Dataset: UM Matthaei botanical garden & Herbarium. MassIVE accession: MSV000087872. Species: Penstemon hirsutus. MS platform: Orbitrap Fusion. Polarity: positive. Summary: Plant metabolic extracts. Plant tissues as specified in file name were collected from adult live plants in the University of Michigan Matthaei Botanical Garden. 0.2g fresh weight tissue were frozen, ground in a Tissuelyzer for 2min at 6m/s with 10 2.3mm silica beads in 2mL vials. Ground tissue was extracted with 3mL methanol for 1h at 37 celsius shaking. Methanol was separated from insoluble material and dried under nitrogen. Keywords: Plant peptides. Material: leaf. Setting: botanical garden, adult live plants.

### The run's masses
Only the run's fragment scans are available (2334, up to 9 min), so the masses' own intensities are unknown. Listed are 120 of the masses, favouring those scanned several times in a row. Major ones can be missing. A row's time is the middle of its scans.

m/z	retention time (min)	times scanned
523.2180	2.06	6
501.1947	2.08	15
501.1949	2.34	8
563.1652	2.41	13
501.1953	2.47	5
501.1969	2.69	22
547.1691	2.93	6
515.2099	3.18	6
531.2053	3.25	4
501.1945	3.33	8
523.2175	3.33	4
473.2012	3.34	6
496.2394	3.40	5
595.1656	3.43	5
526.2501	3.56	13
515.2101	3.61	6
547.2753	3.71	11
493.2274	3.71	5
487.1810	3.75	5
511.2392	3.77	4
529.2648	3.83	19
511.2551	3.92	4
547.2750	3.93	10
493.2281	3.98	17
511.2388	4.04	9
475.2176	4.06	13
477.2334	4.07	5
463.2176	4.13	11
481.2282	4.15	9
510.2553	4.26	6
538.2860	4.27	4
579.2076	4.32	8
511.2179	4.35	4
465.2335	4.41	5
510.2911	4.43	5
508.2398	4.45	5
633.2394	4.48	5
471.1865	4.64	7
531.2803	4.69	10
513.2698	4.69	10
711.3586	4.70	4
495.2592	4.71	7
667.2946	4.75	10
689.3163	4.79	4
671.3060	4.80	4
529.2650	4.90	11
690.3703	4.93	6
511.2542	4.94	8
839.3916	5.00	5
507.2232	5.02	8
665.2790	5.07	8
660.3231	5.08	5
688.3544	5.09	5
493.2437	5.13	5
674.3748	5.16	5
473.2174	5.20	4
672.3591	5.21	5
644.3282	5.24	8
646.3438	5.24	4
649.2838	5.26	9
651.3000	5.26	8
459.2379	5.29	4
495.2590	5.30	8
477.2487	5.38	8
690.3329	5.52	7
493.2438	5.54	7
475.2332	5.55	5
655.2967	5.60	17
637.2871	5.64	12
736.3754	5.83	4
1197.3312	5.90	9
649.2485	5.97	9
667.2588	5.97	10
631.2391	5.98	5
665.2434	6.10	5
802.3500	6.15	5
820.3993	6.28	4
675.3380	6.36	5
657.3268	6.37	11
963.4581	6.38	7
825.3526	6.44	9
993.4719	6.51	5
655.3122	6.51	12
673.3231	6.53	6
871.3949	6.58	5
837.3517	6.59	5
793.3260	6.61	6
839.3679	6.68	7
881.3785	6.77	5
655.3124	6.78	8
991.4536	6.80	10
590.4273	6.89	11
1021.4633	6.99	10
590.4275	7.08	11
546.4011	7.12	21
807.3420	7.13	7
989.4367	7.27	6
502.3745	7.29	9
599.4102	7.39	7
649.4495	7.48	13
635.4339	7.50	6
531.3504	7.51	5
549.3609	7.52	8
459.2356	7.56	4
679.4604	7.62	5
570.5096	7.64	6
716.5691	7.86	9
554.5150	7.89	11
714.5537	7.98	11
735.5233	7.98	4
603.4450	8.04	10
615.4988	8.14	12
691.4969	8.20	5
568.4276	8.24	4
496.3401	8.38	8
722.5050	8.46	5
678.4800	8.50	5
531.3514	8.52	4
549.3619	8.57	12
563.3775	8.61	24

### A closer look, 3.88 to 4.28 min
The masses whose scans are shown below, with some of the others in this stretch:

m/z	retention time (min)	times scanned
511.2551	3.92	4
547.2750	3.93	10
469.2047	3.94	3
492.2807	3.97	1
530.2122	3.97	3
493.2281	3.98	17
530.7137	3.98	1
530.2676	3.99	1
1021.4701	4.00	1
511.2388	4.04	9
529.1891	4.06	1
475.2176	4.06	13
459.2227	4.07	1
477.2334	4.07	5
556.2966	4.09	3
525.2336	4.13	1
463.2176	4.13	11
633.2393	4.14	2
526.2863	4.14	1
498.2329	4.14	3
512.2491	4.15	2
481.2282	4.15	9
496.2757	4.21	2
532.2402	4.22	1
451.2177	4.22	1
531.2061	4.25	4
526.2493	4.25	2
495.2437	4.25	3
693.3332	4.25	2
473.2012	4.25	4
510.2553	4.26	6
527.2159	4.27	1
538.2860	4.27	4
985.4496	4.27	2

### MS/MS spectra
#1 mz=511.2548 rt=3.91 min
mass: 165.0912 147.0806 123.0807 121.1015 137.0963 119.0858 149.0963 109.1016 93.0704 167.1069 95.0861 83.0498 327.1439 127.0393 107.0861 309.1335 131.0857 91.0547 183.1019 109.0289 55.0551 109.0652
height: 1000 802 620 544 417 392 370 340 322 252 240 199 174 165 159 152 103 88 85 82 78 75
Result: Ion formula C26H39O10+; adduct and structure open. (p = 0.97).
Assigned peaks:
  327.1439 = C16H23O7+
  309.1335 = C16H21O6+
  183.1019 = C10H15O3+
  137.0963 = C9H13O+
  131.0857 = C10H11+
  127.0393 = C6H7O3+
  123.0807 = C8H11O+
  119.0858 = C9H11+
  109.1016 = C8H13+
  109.0652 = C7H9O+
  109.0289 = C6H5O2+
  107.0861 = C8H11+
  95.0861 = C7H11+
  93.0704 = C7H9+
  91.0547 = C7H7+
  83.0498 = C5H7O+
  55.0551 = C4H7+

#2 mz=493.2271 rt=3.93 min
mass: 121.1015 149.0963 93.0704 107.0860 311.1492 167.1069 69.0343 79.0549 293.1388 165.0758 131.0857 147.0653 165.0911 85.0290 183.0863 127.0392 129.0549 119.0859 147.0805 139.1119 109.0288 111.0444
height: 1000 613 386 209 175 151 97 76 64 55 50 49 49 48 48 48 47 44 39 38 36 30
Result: Ion C22H37O12+, likely [M+H]+ of C22H36O12; structure open. (p = 0.75).
Assigned peaks:
  311.1492 = C16H23O6+
  183.0863 = C6H15O6+
  131.0857 = C10H11+
  129.0549 = C6H9O3+
  127.0392 = C6H7O3+
  119.0859 = C9H11+
  107.0860 = C8H11+
  93.0704 = C7H9+
  85.0290 = C4H5O2+
  79.0549 = C6H7+
  69.0343 = C4H5O+

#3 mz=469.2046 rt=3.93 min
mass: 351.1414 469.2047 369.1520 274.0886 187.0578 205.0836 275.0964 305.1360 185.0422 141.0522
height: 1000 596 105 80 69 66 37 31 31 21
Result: Ion C21H34NaO10+, likely [M+Na]+ of C21H34O10; structure open. (p = 0.99). Class: Prenol lipids.
Assigned peaks:
  469.2047 = C21H34NaO10+ precursor
  369.1520 = C16H26NaO8+
  351.1414 = C16H24NaO7+
  205.0836 = C10H14NaO3+
  187.0578 = C6H12NaO5+

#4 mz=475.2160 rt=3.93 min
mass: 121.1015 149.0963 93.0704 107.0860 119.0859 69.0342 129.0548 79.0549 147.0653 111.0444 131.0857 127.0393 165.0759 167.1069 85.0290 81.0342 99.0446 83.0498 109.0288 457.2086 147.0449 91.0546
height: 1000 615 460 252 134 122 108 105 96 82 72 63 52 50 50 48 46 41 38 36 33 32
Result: Elutes with scan 2, and together they fit one molecule, C22H36O12, as [M+H]+ there and [M+H-H2O]+ here. The ion is then C22H35O11+.
Assigned peaks:
  131.0857 = C10H11+
  129.0548 = C6H9O3+
  127.0393 = C6H7O3+
  119.0859 = C9H11+
  111.0444 = C6H7O2+
  107.0860 = C8H11+
  99.0446 = C5H7O2+
  93.0704 = C7H9+
  85.0290 = C4H5O2+
  83.0498 = C5H7O+
  81.0342 = C5H5O+
  79.0549 = C6H7+
  69.0342 = C4H5O+

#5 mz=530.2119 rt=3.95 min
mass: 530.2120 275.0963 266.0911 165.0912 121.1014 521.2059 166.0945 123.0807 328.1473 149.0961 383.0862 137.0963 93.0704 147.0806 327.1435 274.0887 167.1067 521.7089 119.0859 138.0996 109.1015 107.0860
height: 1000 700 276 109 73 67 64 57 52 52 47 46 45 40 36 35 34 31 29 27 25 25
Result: Low-mass fragments fit 137.0963 C9H13O+, 123.0807 C8H11O+, 93.0704 C7H9+. Ranked ion formulas (unconfirmed): C26H32N3O9+, score 0.09. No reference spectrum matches.

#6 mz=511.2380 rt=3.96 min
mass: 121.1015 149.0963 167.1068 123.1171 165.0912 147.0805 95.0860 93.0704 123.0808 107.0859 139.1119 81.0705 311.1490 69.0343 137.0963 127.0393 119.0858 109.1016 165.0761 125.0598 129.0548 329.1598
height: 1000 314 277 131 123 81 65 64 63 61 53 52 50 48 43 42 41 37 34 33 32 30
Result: Ion C22H39O13+, likely [M+H]+ of C22H38O13; structure open. (p = 0.98).
Assigned peaks:
  139.1119 = C9H15O+
  137.0963 = C9H13O+
  127.0393 = C6H7O3+
  123.1171 = C9H15+
  123.0808 = C8H11O+
  119.0858 = C9H11+
  107.0859 = C8H11+
  95.0860 = C7H11+
  93.0704 = C7H9+
  81.0705 = C6H9+
  69.0343 = C4H5O+

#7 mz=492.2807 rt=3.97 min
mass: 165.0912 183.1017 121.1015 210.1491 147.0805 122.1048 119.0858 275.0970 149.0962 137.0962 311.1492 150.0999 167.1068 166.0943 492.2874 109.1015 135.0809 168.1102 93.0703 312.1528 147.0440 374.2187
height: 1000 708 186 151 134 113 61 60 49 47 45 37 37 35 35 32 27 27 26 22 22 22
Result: Low-mass fragments fit 119.0858 C9H11+. Formula: undetermined. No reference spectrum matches.

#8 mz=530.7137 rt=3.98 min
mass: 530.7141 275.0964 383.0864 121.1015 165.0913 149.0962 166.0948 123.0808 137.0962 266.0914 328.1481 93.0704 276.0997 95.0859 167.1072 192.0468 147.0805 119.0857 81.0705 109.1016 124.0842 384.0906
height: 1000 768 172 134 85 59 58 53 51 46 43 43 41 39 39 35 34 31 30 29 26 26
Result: Low-mass fragments fit 123.0808 C8H11O+, 95.0859 C7H11+, 93.0704 C7H9+. Formula: undetermined. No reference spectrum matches.

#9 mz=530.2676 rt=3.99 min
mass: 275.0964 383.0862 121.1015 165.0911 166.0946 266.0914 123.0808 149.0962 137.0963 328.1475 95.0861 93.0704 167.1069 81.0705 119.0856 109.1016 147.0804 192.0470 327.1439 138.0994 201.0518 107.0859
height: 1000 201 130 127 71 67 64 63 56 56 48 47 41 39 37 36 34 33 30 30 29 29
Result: Ion formula C26H41O11+; adduct and structure open. What was isolated is the M+1 isotope of that ion. (p = 0.95)

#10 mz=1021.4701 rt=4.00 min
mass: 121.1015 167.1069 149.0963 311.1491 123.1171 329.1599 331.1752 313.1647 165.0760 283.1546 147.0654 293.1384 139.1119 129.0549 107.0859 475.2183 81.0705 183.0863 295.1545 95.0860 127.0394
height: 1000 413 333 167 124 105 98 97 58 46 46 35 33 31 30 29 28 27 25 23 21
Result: Appears at about the same time as scan 6, and together they fit one molecule, C22H38O13, as [M+H]+ there and [2M+H]+ here. The ion is then C44H77O26+.
Assigned peaks:
  331.1752 = C16H27O7+
  329.1599 = C16H25O7+
  313.1647 = C16H25O6+
  311.1491 = C16H23O6+
  283.1546 = C15H23O5+
  123.1171 = C9H15+

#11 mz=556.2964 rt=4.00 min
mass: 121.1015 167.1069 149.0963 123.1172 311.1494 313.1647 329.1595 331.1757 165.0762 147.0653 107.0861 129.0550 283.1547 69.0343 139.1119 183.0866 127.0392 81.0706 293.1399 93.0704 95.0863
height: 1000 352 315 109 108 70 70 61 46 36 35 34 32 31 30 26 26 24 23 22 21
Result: Ion formula probably C24H46NO13+. Another ion of the same compound would help confirm this. (p = 0.89).
Assigned peaks:
  331.1757 = C16H27O7+
  123.1172 = C9H15+

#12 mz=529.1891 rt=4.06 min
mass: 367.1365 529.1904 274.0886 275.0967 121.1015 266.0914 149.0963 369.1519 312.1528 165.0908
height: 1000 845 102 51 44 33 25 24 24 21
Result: Ion formula C22H34NaO13+; adduct and structure open. (p = 0.94).
Assigned peaks:
  529.1904 = C22H34NaO13+ precursor
  367.1365 = C16H24NaO8+
  275.0967 = C8H19O10+

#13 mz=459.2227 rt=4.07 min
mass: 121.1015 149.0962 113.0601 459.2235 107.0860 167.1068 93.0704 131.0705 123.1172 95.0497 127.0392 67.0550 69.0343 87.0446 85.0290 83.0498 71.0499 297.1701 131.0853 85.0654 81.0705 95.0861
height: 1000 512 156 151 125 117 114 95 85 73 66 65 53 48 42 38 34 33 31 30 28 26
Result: Ion formula probably C22H35O10+. May be an in-source fragment. (p = 0.61).
Assigned peaks:
  459.2235 = C22H35O10+ precursor
  131.0705 = C6H11O3+
  127.0392 = C6H7O3+
  123.1172 = C9H15+
  113.0601 = C6H9O2+
  107.0860 = C8H11+
  95.0497 = C6H7O+
  93.0704 = C7H9+
  87.0446 = C4H7O2+
  85.0290 = C4H5O2+
  69.0343 = C4H5O+
  67.0550 = C5H7+

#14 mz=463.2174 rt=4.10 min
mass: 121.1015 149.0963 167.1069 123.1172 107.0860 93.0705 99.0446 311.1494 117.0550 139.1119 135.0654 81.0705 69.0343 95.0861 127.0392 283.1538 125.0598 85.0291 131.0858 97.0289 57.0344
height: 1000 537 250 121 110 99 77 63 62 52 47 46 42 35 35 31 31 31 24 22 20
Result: Ion formula C21H35O11+; adduct and structure open. (p = 0.96).
Assigned peaks:
  311.1494 = C16H23O6+
  139.1119 = C9H15O+
  123.1172 = C9H15+
  117.0550 = C5H9O3+
  107.0860 = C8H11+
  99.0446 = C5H7O2+
  93.0705 = C7H9+
  81.0705 = C6H9+
  69.0343 = C4H5O+

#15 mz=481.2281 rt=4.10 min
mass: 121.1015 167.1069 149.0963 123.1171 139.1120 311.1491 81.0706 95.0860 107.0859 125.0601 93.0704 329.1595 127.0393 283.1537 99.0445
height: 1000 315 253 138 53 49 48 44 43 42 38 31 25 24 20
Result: Ion C21H37O12+, likely [M+H]+ of C21H36O12; structure open. (p = 0.97).
Assigned peaks:
  139.1120 = C9H15O+
  125.0601 = C7H9O2+
  123.1171 = C9H15+
  107.0859 = C8H11+
  95.0860 = C7H11+
  81.0706 = C6H9+

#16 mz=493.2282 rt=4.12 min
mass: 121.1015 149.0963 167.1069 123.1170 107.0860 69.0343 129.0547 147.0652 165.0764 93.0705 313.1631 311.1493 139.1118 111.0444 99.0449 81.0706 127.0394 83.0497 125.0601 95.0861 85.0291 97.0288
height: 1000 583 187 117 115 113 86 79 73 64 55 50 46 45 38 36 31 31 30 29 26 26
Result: Elutes with scan 6, and the two masses fit one molecule, C22H38O13, as [M+H]+ there and [M+H-H2O]+ here. That would make the ion C22H37O12+.
Assigned peaks:
  311.1493 = C16H23O6+
  139.1118 = C9H15O+
  129.0547 = C6H9O3+
  123.1170 = C9H15+
  111.0444 = C6H7O2+
  107.0860 = C8H11+
  93.0705 = C7H9+
  69.0343 = C4H5O+

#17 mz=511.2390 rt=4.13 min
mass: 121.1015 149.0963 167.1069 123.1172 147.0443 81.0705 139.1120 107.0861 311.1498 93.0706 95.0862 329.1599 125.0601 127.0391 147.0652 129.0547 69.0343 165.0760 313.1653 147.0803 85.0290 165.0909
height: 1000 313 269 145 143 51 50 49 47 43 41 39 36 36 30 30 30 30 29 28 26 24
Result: Ion C22H39O13+, likely [M+H]+ of C22H38O13; structure open. (p = 0.98).
Assigned peaks:
  147.0443 = C9H7O2+
  139.1120 = C9H15O+
  123.1172 = C9H15+
  107.0861 = C8H11+
  95.0862 = C7H11+
  93.0706 = C7H9+
  81.0705 = C6H9+

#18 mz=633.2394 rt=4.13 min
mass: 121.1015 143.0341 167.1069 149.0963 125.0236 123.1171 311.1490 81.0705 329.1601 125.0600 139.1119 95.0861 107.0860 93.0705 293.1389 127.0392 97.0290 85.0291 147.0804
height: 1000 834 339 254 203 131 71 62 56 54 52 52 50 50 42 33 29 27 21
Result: Ion formula C28H41O16+; adduct and structure open. (p = 0.98).
Assigned peaks:
  329.1601 = C16H25O7+
  311.1490 = C16H23O6+
  293.1389 = C16H21O5+
  143.0341 = C6H7O4+
  139.1119 = C9H15O+
  125.0600 = C7H9O2+
  125.0236 = C6H5O3+
  123.1171 = C9H15+
  107.0860 = C8H11+
  95.0861 = C7H11+
  93.0705 = C7H9+
  81.0705 = C6H9+

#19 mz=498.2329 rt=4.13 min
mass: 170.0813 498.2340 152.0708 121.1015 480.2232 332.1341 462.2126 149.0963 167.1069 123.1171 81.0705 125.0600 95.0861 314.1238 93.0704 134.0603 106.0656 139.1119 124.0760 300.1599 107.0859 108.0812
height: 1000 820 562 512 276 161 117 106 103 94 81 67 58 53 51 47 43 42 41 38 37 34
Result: Ion C24H36NO10+, likely [M+H]+ of C24H35NO10; structure open. (p = 0.83). Class: Saccharolipids.
Assigned peaks:
  498.2340 = C24H36NO10+ precursor
  480.2232 = C24H34NO9+ (H2O lost)
  462.2126 = C24H32NO8+ (2 H2O lost)
  332.1341 = C14H22NO8+
  314.1238 = C14H20NO7+
  170.0813 = C8H12NO3+
  152.0708 = C8H10NO2+
  139.1119 = C9H15O+
  134.0603 = C8H8NO+
  125.0600 = C7H9O2+
  124.0760 = C7H10NO+
  123.1171 = C9H15+
  106.0656 = C7H8N+
  95.0861 = C7H11+
  93.0704 = C7H9+
  81.0705 = C6H9+

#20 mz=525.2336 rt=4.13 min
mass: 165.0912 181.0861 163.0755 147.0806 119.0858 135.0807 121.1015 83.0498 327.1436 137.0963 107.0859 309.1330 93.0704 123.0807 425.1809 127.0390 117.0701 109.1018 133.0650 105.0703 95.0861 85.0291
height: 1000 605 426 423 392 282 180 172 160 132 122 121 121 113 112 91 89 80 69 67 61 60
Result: Ion formula C26H37O11+; adduct and structure open. (p = 1.00). Class: Prenol lipids.
Assigned peaks:
  425.1809 = C21H29O9+
  327.1436 = C16H23O7+
  309.1330 = C16H21O6+
  181.0861 = C10H13O3+
  137.0963 = C9H13O+
  133.0650 = C9H9O+
  127.0390 = C6H7O3+
  123.0807 = C8H11O+
  119.0858 = C9H11+
  117.0701 = C9H9+
  109.1018 = C8H13+
  107.0859 = C8H11+
  105.0703 = C8H9+
  95.0861 = C7H11+
  93.0704 = C7H9+
  85.0291 = C4H5O2+
  83.0498 = C5H7O+

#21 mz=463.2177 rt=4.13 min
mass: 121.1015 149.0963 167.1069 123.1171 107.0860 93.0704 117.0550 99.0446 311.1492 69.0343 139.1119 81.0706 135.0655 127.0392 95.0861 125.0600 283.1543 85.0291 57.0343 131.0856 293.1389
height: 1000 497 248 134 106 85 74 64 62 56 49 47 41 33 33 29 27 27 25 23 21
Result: Comes out with scan 15, and together they fit one molecule, C21H36O12, as [M+H]+ there and [M+H-H2O]+ here. The ion is then C21H35O11+.
Assigned peaks:
  311.1492 = C16H23O6+
  139.1119 = C9H15O+
  123.1171 = C9H15+
  117.0550 = C5H9O3+
  107.0860 = C8H11+
  99.0446 = C5H7O2+
  93.0704 = C7H9+
  81.0706 = C6H9+
  69.0343 = C4H5O+

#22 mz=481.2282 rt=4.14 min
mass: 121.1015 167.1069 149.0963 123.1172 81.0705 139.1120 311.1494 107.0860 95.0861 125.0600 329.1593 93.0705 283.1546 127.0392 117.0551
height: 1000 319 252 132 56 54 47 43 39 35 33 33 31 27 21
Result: Ion C21H37O12+, likely [M+H]+ of C21H36O12; structure open. (p = 0.97).
Assigned peaks:
  139.1120 = C9H15O+
  123.1172 = C9H15+
  107.0860 = C8H11+
  81.0705 = C6H9+

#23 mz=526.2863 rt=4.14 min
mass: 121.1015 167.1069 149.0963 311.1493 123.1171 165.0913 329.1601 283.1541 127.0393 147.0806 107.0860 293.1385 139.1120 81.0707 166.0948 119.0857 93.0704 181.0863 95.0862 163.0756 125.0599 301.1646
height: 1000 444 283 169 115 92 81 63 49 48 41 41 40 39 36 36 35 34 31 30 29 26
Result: Ion formula probably C24H40N5O8+. Another ion of the same compound would help confirm this. (p = 0.80).
Assigned peaks:
  329.1601 = C16H25O7+
  311.1493 = C16H23O6+
  293.1385 = C16H21O5+
  283.1541 = C15H23O5+
  127.0393 = C6H7O3+
  123.1171 = C9H15+
  107.0860 = C8H11+

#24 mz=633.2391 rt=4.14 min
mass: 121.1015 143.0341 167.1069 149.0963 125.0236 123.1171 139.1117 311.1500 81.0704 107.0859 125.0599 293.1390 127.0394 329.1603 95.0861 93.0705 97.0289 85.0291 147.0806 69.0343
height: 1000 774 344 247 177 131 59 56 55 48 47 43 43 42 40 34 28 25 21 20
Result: Ion formula C28H41O16+; adduct and structure open. (p = 0.98).
Assigned peaks:
  329.1603 = C16H25O7+
  311.1500 = C16H23O6+
  293.1390 = C16H21O5+
  143.0341 = C6H7O4+
  139.1117 = C9H15O+
  127.0394 = C6H7O3+
  125.0599 = C7H9O2+
  125.0236 = C6H5O3+
  123.1171 = C9H15+
  107.0859 = C8H11+
  95.0861 = C7H11+
  81.0704 = C6H9+

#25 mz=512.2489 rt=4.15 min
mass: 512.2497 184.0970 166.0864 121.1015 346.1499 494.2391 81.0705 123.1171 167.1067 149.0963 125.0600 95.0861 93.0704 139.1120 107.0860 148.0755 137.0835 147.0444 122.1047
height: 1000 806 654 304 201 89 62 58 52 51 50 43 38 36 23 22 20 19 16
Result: Ion formula probably C25H38NO10+. (p = 0.63).
Assigned peaks:
  512.2497 = C25H38NO10+ precursor
  494.2391 = C25H36NO9+ (H2O lost)
  346.1499 = C15H24NO8+
  184.0970 = C9H14NO3+
  166.0864 = C9H12NO2+
  139.1120 = C9H15O+
  125.0600 = C7H9O2+
  123.1171 = C9H15+
  95.0861 = C7H11+
  93.0704 = C7H9+
  81.0705 = C6H9+

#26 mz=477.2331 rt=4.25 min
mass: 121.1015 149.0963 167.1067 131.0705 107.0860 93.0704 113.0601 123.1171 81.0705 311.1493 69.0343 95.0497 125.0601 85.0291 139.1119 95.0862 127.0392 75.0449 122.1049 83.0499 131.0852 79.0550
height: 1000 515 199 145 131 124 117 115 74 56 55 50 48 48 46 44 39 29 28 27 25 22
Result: Ion formula C22H37O11+; adduct and structure open. (p = 0.98).
Assigned peaks:
  311.1493 = C16H23O6+
  139.1119 = C9H15O+
  131.0705 = C6H11O3+
  125.0601 = C7H9O2+
  123.1171 = C9H15+
  113.0601 = C6H9O2+
  107.0860 = C8H11+
  95.0862 = C7H11+
  95.0497 = C6H7O+
  93.0704 = C7H9+
  85.0291 = C4H5O2+
  81.0705 = C6H9+
  69.0343 = C4H5O+

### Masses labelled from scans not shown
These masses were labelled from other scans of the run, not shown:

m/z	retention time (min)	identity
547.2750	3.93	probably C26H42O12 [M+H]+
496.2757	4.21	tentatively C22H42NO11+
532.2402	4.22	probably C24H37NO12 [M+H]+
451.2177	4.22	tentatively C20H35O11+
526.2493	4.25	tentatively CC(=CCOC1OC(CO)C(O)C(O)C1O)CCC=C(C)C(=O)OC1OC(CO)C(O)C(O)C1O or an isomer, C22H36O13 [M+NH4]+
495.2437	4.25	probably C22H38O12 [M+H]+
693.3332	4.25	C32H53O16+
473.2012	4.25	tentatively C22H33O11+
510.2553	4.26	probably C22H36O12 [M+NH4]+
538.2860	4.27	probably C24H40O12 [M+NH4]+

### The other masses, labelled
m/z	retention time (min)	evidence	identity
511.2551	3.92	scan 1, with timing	probably [M+H-2H2O]+ of the molecule that gives 547.2750 (C26H42O12)
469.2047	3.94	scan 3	probably C21H34O10 [M+Na]+
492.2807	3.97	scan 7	unknown
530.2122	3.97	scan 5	unknown
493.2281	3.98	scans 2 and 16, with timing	probably [M+H-H2O]+ of the molecule that gives 511.2388 (C22H38O13)
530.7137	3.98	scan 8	unknown
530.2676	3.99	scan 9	perhaps an isotope peak of C26H41O11+
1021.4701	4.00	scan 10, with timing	probably [2M+H]+ of the molecule that gives 511.2388 (C22H38O13)
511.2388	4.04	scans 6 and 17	probably C22H38O13 [M+H]+
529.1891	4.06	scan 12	C22H34NaO13+
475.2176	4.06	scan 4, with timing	probably [M+H-2H2O]+ of the molecule that gives 511.2388 (C22H38O13)
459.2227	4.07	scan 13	tentatively C22H35O10+
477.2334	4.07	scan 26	C22H37O11+
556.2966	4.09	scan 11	tentatively C24H46NO13+
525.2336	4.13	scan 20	C26H37O11+
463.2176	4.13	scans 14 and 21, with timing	probably [M+H-H2O]+ of the molecule that gives 481.2282 (C21H36O12)
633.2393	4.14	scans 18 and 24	C28H41O16+
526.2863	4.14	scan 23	tentatively C24H40N5O8+
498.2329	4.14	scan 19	probably C24H35NO10 [M+H]+
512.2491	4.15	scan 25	tentatively C25H38NO10+
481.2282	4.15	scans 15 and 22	probably C21H36O12 [M+H]+
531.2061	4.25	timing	probably [M+Na]+ of the molecule that gives 526.2493 (C22H36O13)
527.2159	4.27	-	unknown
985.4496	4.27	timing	probably [2M+H]+ of the molecule that gives 510.2553 (C22H36O12)

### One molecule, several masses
- At 3.93 min, 2 masses probably come from one molecule, C26H42O12: 547.2750 [M+H]+ and 511.2551 [M+H-2H2O]+.
- At 4.04 min, 4 masses probably come from one molecule, C22H38O13: 511.2388 [M+H]+, 493.2281 [M+H-H2O]+, 475.2176 [M+H-2H2O]+ and 1021.4701 [2M+H]+.
- At 4.15 min, 2 masses probably come from one molecule, C21H36O12: 481.2282 [M+H]+ and 463.2176 [M+H-H2O]+.
- At 4.25 min, 2 masses probably come from one molecule, tentatively CC(=CCOC1OC(CO)C(O)C(O)C1O)CCC=C(C)C(=O)OC1OC(CO)C(O)C(O)C1O or an isomer (C22H36O13): 526.2493 [M+NH4]+ and 531.2061 [M+Na]+.
- At 4.26 min, 2 masses probably come from one molecule, C22H36O12: 510.2553 [M+NH4]+ and 985.4496 [2M+H]+.